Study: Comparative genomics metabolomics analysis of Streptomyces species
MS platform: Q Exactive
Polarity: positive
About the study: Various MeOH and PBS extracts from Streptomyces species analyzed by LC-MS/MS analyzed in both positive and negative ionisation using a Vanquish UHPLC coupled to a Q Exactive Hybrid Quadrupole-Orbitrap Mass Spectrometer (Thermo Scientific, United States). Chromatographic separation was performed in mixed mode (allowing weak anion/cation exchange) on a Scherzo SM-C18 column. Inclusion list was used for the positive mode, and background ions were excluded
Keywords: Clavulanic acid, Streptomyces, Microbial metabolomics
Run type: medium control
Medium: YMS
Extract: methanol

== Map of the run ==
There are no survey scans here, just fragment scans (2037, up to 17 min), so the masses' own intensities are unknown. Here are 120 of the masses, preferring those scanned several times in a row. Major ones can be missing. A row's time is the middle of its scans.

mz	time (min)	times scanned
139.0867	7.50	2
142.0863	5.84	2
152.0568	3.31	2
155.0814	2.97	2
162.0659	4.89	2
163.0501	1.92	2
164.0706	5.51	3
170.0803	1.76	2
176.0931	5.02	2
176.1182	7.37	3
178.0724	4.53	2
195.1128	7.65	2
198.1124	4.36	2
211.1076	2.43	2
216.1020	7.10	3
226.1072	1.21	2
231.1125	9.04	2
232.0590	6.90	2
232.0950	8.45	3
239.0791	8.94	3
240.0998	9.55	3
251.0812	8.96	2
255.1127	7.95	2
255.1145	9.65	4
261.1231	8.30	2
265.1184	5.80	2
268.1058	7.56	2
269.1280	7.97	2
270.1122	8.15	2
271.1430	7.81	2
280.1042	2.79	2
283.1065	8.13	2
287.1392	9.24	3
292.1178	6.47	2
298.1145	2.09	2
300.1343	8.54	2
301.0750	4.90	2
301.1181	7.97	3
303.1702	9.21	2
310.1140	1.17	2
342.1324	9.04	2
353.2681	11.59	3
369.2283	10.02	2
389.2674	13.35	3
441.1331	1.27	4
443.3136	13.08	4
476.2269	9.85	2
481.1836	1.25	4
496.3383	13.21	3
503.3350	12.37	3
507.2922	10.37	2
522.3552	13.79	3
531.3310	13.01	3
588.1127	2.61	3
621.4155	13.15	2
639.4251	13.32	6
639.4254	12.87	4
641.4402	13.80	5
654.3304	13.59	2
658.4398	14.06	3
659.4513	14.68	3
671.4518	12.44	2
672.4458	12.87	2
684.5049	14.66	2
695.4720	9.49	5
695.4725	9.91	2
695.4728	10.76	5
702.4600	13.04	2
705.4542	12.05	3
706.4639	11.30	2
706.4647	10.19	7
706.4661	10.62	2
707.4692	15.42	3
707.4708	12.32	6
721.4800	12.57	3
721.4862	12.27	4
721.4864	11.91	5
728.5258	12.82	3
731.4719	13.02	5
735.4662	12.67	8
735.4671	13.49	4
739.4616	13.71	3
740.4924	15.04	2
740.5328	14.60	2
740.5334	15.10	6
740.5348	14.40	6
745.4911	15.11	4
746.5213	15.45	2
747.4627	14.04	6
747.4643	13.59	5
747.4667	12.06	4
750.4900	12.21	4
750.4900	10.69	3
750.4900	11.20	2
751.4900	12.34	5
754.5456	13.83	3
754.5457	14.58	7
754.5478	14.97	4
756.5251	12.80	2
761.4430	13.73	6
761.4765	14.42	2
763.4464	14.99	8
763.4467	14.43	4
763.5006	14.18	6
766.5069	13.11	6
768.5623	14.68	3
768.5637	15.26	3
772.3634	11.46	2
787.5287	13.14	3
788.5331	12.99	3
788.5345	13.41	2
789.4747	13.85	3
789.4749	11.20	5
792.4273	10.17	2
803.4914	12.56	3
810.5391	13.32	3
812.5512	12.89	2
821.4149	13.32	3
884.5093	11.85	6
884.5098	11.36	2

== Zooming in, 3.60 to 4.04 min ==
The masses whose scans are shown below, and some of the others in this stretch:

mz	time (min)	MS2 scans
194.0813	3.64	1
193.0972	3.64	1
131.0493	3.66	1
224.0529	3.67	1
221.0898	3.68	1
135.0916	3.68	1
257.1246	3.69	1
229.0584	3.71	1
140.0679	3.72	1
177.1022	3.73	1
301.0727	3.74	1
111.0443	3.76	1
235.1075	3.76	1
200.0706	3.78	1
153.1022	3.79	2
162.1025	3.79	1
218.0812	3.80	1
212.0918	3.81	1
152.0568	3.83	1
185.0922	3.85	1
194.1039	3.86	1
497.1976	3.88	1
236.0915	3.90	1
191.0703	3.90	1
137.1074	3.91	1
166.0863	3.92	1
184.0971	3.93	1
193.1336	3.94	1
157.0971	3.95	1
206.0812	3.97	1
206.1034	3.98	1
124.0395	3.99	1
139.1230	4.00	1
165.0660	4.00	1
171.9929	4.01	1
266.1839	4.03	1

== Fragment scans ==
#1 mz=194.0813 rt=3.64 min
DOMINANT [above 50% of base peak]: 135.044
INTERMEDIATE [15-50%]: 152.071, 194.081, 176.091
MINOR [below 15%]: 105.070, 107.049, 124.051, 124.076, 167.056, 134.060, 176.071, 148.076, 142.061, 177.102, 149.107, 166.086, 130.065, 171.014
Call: Peaks explained: 152.071 C8H10NO2+, 135.044 C8H7O2+. C10H12NO3+; most likely C10H11NO3 as [M+H]+. No structure assigned.

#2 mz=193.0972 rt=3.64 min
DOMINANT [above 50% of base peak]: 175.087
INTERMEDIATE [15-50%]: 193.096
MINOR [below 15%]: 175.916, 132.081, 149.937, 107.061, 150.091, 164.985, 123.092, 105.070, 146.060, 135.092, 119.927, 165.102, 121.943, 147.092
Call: Composition C10H13N2O2+; not identified further.

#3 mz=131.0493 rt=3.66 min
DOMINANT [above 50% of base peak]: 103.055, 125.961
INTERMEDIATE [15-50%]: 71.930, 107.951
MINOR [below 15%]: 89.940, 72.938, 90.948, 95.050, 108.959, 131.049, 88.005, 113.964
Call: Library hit: Cinnamic acid; C9H8O2; [M+H-H2O]+; O=C(O)C=Cc1ccccc1.

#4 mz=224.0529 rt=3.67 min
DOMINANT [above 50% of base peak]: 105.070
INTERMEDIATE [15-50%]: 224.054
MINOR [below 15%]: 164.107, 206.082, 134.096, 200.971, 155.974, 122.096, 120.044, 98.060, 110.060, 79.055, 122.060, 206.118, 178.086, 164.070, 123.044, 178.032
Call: Composition C8H11NNaO5+; not identified further. Another ion of the same compound would help confirm this.

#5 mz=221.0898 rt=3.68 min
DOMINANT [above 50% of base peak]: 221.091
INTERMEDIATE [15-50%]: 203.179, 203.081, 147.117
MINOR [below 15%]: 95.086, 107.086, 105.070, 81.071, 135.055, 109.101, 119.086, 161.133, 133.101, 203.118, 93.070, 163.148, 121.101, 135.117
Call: Tentative composition C9H14N2NaO3+. Another ion of the same compound would help confirm this.

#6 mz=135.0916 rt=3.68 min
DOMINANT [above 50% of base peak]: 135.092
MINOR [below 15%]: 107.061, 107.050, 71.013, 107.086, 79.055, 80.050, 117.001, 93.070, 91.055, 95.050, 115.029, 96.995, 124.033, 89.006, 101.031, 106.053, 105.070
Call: Assigned ions: 107.061 C6H7N2+, 79.055 C6H7+. C8H11N2+; most likely C8H10N2 as [M+H]+. No structure assigned.
Possible structures for C8H10N2 [M+H]+ (probability): 5,6,7,8-tetrahydroquinoxaline, c1cnc2c(n1)CCCC2: 38%; 6,7-Dihydro-5-methyl-5H-cyclopenta[b]pyrazine, CC1CCc2nccnc21: 7%; 5,6,7,8-tetrahydropyrido[1,2-b]pyridazine, C1=CC=NN2CCCCC=12: 4%; other: 51%

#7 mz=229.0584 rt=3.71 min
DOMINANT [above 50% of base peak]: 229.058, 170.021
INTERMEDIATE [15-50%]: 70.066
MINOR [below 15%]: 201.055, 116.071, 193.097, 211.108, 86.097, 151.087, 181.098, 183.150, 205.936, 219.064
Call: Tentative composition C10H10N2NaO3+. The call may need more than this one scan.

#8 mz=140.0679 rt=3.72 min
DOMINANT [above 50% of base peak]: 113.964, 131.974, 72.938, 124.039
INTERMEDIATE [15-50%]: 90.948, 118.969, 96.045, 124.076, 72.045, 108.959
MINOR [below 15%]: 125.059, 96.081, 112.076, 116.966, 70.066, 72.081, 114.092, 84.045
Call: Fragments with one fitting formula: 96.045 C5H6NO+. No confident formula. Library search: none.

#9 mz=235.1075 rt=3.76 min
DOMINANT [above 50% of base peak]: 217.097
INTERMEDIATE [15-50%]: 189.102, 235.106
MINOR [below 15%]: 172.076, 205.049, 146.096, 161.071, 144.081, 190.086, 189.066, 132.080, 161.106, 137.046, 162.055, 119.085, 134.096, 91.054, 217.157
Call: Fragments: 217.097 C12H13N2O2+, 189.102 C11H13N2O+, 172.076 C11H10NO+, 161.071 C9H9N2O+, 146.096 C10H12N+, 144.081 C10H10N+. Composition C12H15N2O3+; not identified further.

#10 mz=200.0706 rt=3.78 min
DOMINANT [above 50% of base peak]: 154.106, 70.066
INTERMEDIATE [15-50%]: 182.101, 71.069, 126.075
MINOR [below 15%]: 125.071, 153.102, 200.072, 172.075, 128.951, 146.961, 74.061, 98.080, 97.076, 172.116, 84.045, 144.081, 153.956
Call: Composition C12H10NO2+; not identified further. Another ion of the same compound would help confirm this. Some main peaks are unassigned, so the spectrum may be mixed.

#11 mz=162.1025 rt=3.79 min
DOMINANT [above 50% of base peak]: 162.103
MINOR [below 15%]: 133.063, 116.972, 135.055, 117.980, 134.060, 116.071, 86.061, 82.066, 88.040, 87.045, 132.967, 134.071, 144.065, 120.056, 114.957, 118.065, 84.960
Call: Mass differences fit C2H4 to 134.071, C3H6 to 120.056. Fragment formulas: 134.071 C7H8N3+, 120.056 C6H6N3+, 118.065 C8H8N+, 82.066 C5H8N+. Tentative composition C9H12N3+.

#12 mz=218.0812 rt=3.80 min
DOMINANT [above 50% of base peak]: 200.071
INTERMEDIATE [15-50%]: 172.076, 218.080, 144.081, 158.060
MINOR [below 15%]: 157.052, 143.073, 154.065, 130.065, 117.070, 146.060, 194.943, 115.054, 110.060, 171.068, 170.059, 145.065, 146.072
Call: C12H12NO3+; most likely C12H11NO3 as [M+H]+. No structure assigned.

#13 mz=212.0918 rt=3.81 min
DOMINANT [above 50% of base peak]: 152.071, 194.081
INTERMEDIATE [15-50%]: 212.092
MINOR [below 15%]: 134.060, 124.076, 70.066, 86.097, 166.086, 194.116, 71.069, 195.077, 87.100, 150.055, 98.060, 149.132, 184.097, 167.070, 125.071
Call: C10H14NO4+; most likely C10H13NO4 as [M+H]+. No structure assigned.
Possible structures for C10H13NO4 [M+H]+ (probability): CC(=O)OCc1c(CO)cnc(C)c1O: 8%; CC(=O)OCc1cnc(C)c(O)c1CO (in silico): 3%; other: 89%

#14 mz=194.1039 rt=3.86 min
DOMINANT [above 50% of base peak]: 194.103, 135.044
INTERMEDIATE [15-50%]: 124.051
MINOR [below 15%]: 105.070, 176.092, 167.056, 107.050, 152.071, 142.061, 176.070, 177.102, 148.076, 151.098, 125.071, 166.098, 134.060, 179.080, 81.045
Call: Tentative composition C8H12N5O+.

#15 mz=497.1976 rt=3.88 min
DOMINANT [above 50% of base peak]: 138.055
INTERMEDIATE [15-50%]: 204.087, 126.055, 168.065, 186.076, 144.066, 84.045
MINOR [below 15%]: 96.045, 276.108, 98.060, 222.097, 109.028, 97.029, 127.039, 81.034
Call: Marker ions: 204.087 HexNAc oxonium. Putatively (NAG)(NAM)-None (C19H32N2O13, [M+H]+): CC(=O)NC1C(OC2C(CO)OC(O)C(NC(C)=O)C2OC(C)C(=O)O)OC(CO)C(O)C1O. (Organic oxygen compounds > Organooxygen compounds)

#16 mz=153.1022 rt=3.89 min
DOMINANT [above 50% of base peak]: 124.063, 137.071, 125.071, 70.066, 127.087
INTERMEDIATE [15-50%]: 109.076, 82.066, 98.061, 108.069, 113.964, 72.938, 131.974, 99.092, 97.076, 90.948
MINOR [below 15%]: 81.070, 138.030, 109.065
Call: Assigned ions: 137.071 C7H9N2O+, 127.087 C6H11N2O+, 125.071 C6H9N2O+, 70.066 C4H8N+. Composition C8H13N2O+; not identified further.

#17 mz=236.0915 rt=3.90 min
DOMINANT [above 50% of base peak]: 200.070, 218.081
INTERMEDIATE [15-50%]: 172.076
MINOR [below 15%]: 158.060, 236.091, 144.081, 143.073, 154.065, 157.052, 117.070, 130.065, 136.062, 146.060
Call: Fragments: 218.081 C12H12NO3+, 200.070 C12H10NO2+, 172.076 C11H10NO+, 158.060 C10H8NO+, 144.081 C10H10N+. C12H14NO4+; most likely C12H13NO4 as [M+H]+. No structure assigned.

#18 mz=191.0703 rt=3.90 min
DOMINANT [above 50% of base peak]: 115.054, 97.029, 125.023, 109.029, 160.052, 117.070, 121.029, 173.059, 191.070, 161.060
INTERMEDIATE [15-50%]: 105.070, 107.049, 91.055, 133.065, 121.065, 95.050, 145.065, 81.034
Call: Assigned ions: 125.023 C6H5O3+, 115.054 C9H7+, 109.029 C6H5O2+, 97.029 C5H5O2+. Composition C11H11O3+; not identified further.

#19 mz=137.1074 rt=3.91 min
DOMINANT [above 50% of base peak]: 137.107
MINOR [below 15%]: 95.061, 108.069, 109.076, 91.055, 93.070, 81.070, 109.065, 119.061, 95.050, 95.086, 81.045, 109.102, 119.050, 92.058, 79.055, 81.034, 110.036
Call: Fragments: 109.076 C6H9N2+, 95.061 C5H7N2+, 93.070 C7H9+, 91.055 C7H7+. C8H13N2+; most likely C8H12N2 as [M+H]+. No structure assigned.
Possible structures for C8H12N2 [M+H]+ (probability): 2-Methyl-5-propylpyrazine, CCCc1cnc(C)cn1: 35%; 2-Methyl-3-propylpyrazine, CCCc1nccnc1C: 24%; other: 41%

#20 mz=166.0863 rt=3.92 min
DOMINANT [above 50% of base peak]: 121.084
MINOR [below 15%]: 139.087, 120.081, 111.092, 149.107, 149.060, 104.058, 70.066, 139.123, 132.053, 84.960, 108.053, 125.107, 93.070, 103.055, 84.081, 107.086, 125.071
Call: Mass differences fit CH2O2 to 120.081. Assigned ions: 149.060 C9H9O2+, 120.081 C8H10N+, 70.066 C4H8N+. C9H12NO2+; most likely C9H11NO2 as [M+H]+. No structure assigned. Some main peaks are unassigned, so the spectrum may be mixed.

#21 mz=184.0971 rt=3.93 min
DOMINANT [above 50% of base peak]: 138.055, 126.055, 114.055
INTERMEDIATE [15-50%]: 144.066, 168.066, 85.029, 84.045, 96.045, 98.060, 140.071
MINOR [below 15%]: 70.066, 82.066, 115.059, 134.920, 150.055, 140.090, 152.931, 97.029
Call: Fragment formulas: 168.066 C8H10NO3+, 144.066 C6H10NO3+, 138.055 C7H8NO2+, 126.055 C6H8NO2+, 114.055 C5H8NO2+, 85.029 C4H5O2+. Composition C9H14NO3+; not identified further.

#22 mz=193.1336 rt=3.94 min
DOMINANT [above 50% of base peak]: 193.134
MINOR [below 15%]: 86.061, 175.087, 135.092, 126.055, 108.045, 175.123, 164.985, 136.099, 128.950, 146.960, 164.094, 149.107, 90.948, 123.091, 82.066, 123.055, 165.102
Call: Mass differences fit H2O to 175.123. C11H17N2O+; most likely C11H16N2O as [M+H]+. No structure assigned.

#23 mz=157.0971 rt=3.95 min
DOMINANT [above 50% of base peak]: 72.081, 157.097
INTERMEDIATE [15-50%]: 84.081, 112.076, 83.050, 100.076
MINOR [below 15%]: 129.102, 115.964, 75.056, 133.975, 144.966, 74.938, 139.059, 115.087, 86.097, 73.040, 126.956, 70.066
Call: Assigned product ions: 129.102 C6H13N2O+, 112.076 C6H10NO+, 100.076 C5H10NO+, 84.081 C5H10N+, 83.050 C5H7O+, 72.081 C4H10N+. C7H13N2O2+; most likely C7H12N2O2 as [M+H]+. No structure assigned. Likely class: Carboxylic acids and derivatives.
Possible structures for C7H12N2O2 [M+H]+ (probability): CC(C)C1NC(=O)CNC1=O: 10%; 3-propylpiperazine-2,5-dione, CCCC1NC(=O)CNC1=O: 3%; other: 87%

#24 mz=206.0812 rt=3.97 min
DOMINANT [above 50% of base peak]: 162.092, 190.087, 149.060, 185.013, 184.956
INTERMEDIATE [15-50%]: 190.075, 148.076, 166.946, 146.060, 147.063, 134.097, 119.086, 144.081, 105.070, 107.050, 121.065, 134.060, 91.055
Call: Assigned product ions: 162.092 C10H12NO+, 149.060 C9H9O2+, 148.076 C9H10NO+, 146.060 C9H8NO+. C11H12NO3+; most likely C11H11NO3 as [M+H]+. No structure assigned.

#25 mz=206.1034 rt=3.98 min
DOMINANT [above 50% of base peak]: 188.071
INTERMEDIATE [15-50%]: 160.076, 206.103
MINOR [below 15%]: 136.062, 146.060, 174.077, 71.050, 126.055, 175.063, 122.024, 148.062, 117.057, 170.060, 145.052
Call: Fragments with one fitting formula: 160.076 C10H10NO+, 136.062 C5H6N5+. No confident formula. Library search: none.

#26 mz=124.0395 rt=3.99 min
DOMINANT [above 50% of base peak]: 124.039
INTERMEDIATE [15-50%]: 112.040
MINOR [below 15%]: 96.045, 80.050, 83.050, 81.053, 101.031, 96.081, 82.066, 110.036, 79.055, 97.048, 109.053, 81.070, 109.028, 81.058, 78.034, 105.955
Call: Mass differences fit CO to 96.045, CO2 to 80.050. C6H6NO2+; most likely C6H5NO2 as [M+H]+. No structure assigned. Likely class: Pyridines and derivatives. A better scan would help confirm this.
Possible structures for C6H5NO2 [M+H]+ (probability): nicotinic acid, O=C(O)c1cccnc1: 41%; Isonicotinic acid, O=C(O)c1ccncc1: 4%; other: 55%

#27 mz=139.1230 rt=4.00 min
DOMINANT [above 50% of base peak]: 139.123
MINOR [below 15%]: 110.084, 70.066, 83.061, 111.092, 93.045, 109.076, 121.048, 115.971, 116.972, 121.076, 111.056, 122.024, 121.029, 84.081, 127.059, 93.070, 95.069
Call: Composition C8H15N2+; not identified further.

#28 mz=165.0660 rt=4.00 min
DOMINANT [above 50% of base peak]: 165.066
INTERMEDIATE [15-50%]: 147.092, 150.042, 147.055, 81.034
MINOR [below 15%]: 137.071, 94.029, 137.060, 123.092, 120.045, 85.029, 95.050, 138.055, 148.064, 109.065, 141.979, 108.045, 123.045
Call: Mass differences fit H2O to 147.055, HCN to 138.055, CO to 137.071, CH3NO to 120.045. Assigned ions: 147.055 C8H7N2O+, 81.034 C5H5O+. Composition C8H9N2O2+; not identified further.

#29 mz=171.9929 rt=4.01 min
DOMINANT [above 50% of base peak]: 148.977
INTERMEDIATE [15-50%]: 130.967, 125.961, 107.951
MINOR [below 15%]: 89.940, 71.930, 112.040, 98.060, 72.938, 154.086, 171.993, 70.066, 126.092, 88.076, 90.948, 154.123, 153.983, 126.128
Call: Likely inorganic or metal-containing ion.

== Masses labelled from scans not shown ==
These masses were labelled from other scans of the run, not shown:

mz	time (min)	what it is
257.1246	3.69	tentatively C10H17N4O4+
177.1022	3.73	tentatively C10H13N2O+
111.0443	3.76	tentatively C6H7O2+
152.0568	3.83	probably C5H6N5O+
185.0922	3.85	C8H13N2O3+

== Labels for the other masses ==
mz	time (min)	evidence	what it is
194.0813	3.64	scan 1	probably C10H11NO3 [M+H]+
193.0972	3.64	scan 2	C10H13N2O2+
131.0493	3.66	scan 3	putatively Cinnamic acid, C9H8O2 [M+H-H2O]+
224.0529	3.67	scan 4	probably C8H11NNaO5+
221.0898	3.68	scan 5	tentatively C9H14N2NaO3+
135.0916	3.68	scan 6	probably C8H10N2 [M+H]+
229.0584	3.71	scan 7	tentatively C10H10N2NaO3+
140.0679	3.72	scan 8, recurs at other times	unknown (perhaps background, or a peak's tail)
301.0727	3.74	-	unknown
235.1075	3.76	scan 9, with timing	probably [M+NH4]+ of the molecule that gives 218.0812 (C12H11NO3)
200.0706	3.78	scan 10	probably C12H10NO2+ (the spectrum may be mixed)
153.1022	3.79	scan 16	C8H13N2O+
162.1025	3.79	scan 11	tentatively C9H12N3+
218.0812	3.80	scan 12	probably C12H11NO3 [M+H]+
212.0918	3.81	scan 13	probably C10H13NO4 [M+H]+
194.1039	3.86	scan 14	tentatively C8H12N5O+
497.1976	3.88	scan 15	putatively (NAG)(NAM)-None, C19H32N2O13 [M+H]+
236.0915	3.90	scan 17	probably C12H13NO4 [M+H]+
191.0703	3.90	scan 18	C11H11O3+
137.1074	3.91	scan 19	probably C8H12N2 [M+H]+
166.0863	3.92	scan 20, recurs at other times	probably C9H11NO2 [M+H]+ (the spectrum may be mixed) (perhaps background, or a peak's tail)
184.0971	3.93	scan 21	C9H14NO3+
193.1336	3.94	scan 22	probably C11H16N2O [M+H]+
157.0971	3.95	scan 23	probably C7H12N2O2 [M+H]+
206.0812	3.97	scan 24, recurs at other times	probably C11H11NO3 [M+H]+ (perhaps background, or a peak's tail)
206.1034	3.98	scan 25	unknown
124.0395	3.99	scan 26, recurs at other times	probably C6H5NO2 [M+H]+ (perhaps background, or a peak's tail)
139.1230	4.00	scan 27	C8H15N2+
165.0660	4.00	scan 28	C8H9N2O2+
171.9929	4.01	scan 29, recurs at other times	probably an inorganic or metal-containing ion (perhaps background, or a peak's tail)
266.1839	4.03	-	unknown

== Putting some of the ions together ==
- At 3.80 min, 2 masses probably come from one molecule, C12H11NO3: 218.0812 [M+H]+ and 235.1075 [M+NH4]+.